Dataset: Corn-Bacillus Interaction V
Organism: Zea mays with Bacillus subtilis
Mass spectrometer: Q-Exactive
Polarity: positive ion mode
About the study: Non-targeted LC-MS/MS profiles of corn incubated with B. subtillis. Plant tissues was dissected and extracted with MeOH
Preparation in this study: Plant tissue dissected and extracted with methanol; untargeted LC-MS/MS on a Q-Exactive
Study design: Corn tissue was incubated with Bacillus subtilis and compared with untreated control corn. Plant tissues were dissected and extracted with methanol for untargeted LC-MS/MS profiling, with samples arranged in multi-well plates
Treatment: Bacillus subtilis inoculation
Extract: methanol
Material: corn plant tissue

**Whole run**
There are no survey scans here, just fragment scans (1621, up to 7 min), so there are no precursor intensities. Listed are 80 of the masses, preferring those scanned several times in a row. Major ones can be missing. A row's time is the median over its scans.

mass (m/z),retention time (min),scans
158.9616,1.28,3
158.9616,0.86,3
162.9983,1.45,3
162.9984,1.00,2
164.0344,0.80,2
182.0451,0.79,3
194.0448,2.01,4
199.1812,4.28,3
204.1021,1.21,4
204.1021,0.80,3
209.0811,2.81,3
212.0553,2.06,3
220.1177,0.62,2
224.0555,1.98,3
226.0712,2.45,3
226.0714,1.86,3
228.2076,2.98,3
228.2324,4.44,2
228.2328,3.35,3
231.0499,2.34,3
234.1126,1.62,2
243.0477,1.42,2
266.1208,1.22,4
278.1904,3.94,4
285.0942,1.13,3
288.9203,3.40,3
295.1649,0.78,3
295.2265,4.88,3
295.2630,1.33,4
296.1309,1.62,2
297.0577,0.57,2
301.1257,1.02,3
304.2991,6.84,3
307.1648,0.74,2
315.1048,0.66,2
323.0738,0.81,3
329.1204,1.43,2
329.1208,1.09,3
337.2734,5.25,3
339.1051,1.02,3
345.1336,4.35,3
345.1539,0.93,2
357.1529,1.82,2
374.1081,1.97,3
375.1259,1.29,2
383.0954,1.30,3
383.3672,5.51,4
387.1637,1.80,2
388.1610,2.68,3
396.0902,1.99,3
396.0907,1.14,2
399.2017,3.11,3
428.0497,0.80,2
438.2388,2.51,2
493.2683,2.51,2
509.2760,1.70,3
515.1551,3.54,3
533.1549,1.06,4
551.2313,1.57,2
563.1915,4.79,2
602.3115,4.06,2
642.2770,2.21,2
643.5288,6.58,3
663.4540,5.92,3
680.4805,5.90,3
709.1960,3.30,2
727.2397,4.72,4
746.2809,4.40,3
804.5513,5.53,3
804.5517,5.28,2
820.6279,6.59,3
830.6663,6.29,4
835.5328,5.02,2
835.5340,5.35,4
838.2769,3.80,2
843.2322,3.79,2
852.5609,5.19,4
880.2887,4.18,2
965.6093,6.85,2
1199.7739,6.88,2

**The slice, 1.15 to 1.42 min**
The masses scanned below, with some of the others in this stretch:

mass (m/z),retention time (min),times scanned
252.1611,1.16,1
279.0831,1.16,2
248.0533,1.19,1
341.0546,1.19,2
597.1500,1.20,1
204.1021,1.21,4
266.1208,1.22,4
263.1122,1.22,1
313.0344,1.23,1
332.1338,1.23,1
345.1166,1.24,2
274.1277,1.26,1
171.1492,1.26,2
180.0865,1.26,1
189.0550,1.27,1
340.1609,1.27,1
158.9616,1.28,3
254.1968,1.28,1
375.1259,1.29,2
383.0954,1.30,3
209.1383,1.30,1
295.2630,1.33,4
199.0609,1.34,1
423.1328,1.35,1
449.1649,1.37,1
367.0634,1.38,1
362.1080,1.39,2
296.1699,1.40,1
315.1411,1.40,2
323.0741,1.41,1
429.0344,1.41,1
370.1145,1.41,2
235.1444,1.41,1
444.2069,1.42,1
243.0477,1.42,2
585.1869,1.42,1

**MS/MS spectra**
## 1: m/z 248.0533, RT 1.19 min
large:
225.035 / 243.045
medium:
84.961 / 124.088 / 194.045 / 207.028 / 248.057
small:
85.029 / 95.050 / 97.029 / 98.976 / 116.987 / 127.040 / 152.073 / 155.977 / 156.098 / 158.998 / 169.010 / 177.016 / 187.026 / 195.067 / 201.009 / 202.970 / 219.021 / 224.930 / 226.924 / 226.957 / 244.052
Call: Reads as iron adduct ion (FeC9H20O2S+). (p = 0.71)

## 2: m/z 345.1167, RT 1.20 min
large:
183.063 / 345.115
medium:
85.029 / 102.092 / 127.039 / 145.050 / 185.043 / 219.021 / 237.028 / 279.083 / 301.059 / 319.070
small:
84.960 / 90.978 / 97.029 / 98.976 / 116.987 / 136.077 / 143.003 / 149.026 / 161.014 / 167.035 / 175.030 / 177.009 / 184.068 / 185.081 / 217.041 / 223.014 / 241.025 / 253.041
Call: Best ion formula, uncertain: C13H22NaO9+. This scan alone may not settle the call. (p = 0.72).
Peak assignments:
85.029 C4H5O2+
127.039 C6H7O3+
145.050 C6H9O4+
183.063 C7H12NaO4+
185.043 C6H10NaO5+
185.081 C9H13O4+
345.115 precursor

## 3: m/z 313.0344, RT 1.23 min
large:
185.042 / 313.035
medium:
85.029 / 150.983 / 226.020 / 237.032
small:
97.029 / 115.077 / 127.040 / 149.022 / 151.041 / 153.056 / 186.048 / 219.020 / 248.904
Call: C11H14NaO7S+; most likely C11H14O7S as [M+Na]+. No structure assigned. (p = 0.89).
Structure candidates for C11H14O7S [M+Na]+, most likely first:
O=C(OC1OC(CO)C(O)C(O)C1O)c1cccs1 (in silico) (19%)
none of these (81%)
Peak assignments:
85.029 C4H5O2+
150.983 C5H4NaO2S+
185.042 C6H10NaO5+
313.035 precursor

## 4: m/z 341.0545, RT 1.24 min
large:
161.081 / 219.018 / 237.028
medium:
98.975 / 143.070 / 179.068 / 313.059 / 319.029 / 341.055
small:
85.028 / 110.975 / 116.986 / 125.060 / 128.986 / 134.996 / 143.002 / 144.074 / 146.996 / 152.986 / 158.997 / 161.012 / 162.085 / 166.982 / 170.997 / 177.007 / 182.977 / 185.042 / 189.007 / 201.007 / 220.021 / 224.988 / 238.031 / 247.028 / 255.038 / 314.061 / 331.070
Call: Neutral losses: CO to 313.059. Candidate ion formulas, none certain: C11H19O8P2+, score 0.34.

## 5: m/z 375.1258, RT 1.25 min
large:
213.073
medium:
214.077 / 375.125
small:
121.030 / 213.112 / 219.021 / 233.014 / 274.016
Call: C14H24NaO10+; most likely C14H24O10 as [M+Na]+. No structure assigned. This scan alone may not settle the call. (p = 0.92).
Peak assignments:
213.073 C8H14NaO5+
375.125 precursor

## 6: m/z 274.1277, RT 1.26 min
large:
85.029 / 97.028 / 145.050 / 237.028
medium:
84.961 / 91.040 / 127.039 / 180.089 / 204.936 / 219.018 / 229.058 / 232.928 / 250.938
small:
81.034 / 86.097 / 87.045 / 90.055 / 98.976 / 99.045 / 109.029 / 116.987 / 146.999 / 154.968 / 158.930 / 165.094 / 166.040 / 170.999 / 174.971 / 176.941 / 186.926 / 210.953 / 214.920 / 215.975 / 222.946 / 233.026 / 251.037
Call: [M+NH4]+ of C12H16O6; a weak lead is phenylglucoside, OCC1OC(Oc2ccccc2)C(O)C(O)C1O or something close to it. (p = 0.65).
Peak assignments:
81.034 C5H5O+
85.029 C4H5O2+
97.028 C5H5O2+
99.045 C5H7O2+
109.029 C6H5O2+
127.039 C6H7O3+
145.050 C6H9O4+

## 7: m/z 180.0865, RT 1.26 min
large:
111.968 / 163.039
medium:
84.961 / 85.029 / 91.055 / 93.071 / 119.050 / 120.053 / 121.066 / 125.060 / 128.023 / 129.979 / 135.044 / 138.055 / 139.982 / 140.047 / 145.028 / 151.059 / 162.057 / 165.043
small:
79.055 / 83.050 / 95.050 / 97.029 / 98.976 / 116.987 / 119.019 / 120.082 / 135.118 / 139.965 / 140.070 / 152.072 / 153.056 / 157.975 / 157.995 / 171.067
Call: Best ion formula, uncertain: C6H14NO5+. The call may need more than this one scan. Much of the strong signal is not assigned to this ion.

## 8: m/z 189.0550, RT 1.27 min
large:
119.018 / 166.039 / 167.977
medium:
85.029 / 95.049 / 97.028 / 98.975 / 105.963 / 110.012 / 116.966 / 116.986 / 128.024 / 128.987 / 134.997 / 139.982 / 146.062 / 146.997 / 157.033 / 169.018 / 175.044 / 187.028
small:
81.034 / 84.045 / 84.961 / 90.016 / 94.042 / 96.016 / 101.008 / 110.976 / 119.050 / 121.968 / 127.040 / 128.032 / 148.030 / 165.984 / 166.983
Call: Small ions: 97.028 C5H5O2+, 95.049 C6H7O+, 84.045 C4H6NO+, 81.034 C5H5O+.

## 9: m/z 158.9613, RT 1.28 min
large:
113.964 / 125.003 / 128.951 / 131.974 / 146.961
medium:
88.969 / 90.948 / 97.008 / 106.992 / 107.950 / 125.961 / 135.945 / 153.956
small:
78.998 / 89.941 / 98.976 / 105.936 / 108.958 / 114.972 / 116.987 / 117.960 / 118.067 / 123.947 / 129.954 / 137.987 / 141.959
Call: Likely salt cluster ion. (p = 0.80)

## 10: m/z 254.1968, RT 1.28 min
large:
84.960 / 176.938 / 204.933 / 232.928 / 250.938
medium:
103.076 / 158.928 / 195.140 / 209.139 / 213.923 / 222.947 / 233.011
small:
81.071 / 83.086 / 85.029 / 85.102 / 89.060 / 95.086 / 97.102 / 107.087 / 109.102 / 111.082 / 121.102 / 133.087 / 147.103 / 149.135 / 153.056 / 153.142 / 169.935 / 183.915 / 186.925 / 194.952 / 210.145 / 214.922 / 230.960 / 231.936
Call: Best ion formula, uncertain: C11H28NO5+. This scan alone may not settle the call. Much of the strong signal is not assigned to this ion.

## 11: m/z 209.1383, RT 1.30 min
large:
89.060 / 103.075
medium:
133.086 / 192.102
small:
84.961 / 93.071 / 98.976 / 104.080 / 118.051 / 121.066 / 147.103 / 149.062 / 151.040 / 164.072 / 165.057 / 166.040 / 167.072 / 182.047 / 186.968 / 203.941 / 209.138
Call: [M+H]+ of C9H20O5; best candidate, uncertain: COCCOCCOCCOCCO. (p = 0.52). Likely class: Organooxygen compounds.
Structure candidates for C9H20O5 [M+H]+, most likely first:
COCCOCCOCCOCCO (52%)
none of these (48%)
Peak assignments:
89.060 C4H9O2+
103.075 C5H11O2+
133.086 C6H13O3+ loss of C3H8O2
209.138 precursor

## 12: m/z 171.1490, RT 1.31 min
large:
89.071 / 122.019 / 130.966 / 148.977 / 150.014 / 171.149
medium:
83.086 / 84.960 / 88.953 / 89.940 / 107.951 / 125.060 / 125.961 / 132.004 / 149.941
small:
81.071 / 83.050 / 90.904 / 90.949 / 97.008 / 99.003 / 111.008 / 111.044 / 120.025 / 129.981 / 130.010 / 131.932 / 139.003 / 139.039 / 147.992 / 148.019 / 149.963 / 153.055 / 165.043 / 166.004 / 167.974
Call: Best ion formula, uncertain: C9H19N2O+. This scan alone may not settle the call. Much of the strong signal is not assigned to this ion.

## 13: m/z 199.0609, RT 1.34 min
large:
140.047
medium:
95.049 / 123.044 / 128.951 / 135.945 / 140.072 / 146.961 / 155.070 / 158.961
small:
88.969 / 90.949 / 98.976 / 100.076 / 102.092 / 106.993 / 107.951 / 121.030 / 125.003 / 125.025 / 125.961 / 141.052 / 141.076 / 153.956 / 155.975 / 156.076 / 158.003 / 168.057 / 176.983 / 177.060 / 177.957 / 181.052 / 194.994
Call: [M+H]+ of C9H10O5; a weak lead is Syringic acid, COc1cc(C(=O)O)cc(OC)c1O or something close to it. (p = 0.55).
Structure candidates for C9H10O5 [M+H]+, most likely first:
Syringic acid, COc1cc(C(=O)O)cc(OC)c1O (42%)
3-Hydroxy-4,5-dimethoxybenzoic acid, COc1cc(C(=O)O)cc(O)c1OC (18%)
none of these (40%)
Peak assignments:
95.049 C6H7O+
123.044 C7H7O2+ loss of C2H4O3
140.047 C7H8O3+•
155.070 C8H11O3+ loss of CO2

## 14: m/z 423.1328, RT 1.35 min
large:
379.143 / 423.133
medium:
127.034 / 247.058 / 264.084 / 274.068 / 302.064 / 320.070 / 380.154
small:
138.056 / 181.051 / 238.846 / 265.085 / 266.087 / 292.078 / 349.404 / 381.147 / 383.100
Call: Neutral losses: CO2 to 379.143. Candidate ion formulas, none certain: C18H23N4O6S+, score 0.17.

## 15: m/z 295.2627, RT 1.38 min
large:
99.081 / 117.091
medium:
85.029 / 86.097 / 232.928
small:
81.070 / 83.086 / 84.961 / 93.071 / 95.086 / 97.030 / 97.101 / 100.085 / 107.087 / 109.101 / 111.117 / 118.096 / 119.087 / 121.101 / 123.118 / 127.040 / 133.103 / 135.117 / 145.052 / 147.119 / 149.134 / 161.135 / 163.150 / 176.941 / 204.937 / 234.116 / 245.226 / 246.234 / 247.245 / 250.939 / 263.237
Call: Small ions: 135.117 C10H15+, 117.091 C6H13O2+, 111.117 C8H15+, 109.101 C8H13+, 99.081 C6H11O+, 97.101 C7H13+, 95.086 C7H11+, 86.097 C5H12N+, 85.029 C4H5O2+, 83.086 C6H11+, 81.070 C6H9+.

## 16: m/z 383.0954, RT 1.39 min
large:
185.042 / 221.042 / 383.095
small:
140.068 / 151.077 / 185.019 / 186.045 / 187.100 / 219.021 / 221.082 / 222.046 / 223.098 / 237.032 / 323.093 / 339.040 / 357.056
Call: C15H20NaO10+; most likely C15H20O10 as [M+Na]+. No structure assigned. (p = 0.81).
Structure candidates for C15H20O10 [M+Na]+, most likely first:
Benzoic acid + 1O, 2MeO, O-Hex, COc1cc(C(=O)OC2OC(CO)C(O)C(O)C2O)cc(OC)c1O (7%)
Glucosyringic acid, COc1cc(C(=O)O)cc(OC)c1OC1OC(CO)C(O)C(O)C1O (5%)
none of these (88%)
Peak assignments:
185.042 C6H10NaO5+
221.042 C9H10NaO5+
221.082 C12H13O4+
383.095 precursor

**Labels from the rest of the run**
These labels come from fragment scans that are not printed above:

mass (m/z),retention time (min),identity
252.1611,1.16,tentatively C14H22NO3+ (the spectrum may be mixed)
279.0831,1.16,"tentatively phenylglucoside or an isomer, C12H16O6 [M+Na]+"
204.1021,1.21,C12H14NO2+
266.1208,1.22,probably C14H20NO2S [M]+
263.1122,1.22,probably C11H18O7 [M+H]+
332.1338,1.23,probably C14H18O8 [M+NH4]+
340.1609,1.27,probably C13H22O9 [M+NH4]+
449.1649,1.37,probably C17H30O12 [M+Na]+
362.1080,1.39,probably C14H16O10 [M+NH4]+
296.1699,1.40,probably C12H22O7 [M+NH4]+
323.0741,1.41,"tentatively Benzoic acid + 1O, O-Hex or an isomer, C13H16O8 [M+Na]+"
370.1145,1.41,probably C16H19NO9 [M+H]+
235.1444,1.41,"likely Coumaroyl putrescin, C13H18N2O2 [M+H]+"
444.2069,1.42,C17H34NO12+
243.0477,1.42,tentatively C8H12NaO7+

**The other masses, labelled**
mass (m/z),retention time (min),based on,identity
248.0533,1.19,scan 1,probably an iron adduct ion
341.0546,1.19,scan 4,unlabelled
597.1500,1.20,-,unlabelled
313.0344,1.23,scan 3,probably C11H14O7S [M+Na]+
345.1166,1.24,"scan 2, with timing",probably [M+Na]+ of the molecule that gives 340.1609 (C13H22O9)
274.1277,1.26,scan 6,"tentatively phenylglucoside or an isomer, C12H16O6 [M+NH4]+"
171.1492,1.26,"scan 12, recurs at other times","tentatively C9H19N2O+ (the spectrum may be mixed) (perhaps background, or a peak's tail)"
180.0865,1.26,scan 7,tentatively C6H14NO5+ (the spectrum may be mixed)
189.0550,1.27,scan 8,unlabelled
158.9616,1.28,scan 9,probably a salt cluster ion
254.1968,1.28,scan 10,tentatively C11H28NO5+ (the spectrum may be mixed)
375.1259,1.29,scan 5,probably C14H24O10 [M+Na]+
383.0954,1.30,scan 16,probably C15H20O10 [M+Na]+
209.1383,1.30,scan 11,"tentatively COCCOCCOCCOCCO, C9H20O5 [M+H]+, usually a lab contaminant"
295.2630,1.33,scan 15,unlabelled
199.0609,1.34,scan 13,"tentatively Syringic acid or an isomer, C9H10O5 [M+H]+"
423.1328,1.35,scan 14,unlabelled
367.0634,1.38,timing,probably [M+Na]+ of the molecule that gives 362.1080 (C14H16O10)
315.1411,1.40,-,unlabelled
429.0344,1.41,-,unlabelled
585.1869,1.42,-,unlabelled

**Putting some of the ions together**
- At 1.27 min, 2 masses probably come from one molecule, C13H22O9: 340.1609 [M+NH4]+ and 345.1166 [M+Na]+.
- At 1.39 min, 2 masses probably come from one molecule, C14H16O10: 362.1080 [M+NH4]+ and 367.0634 [M+Na]+.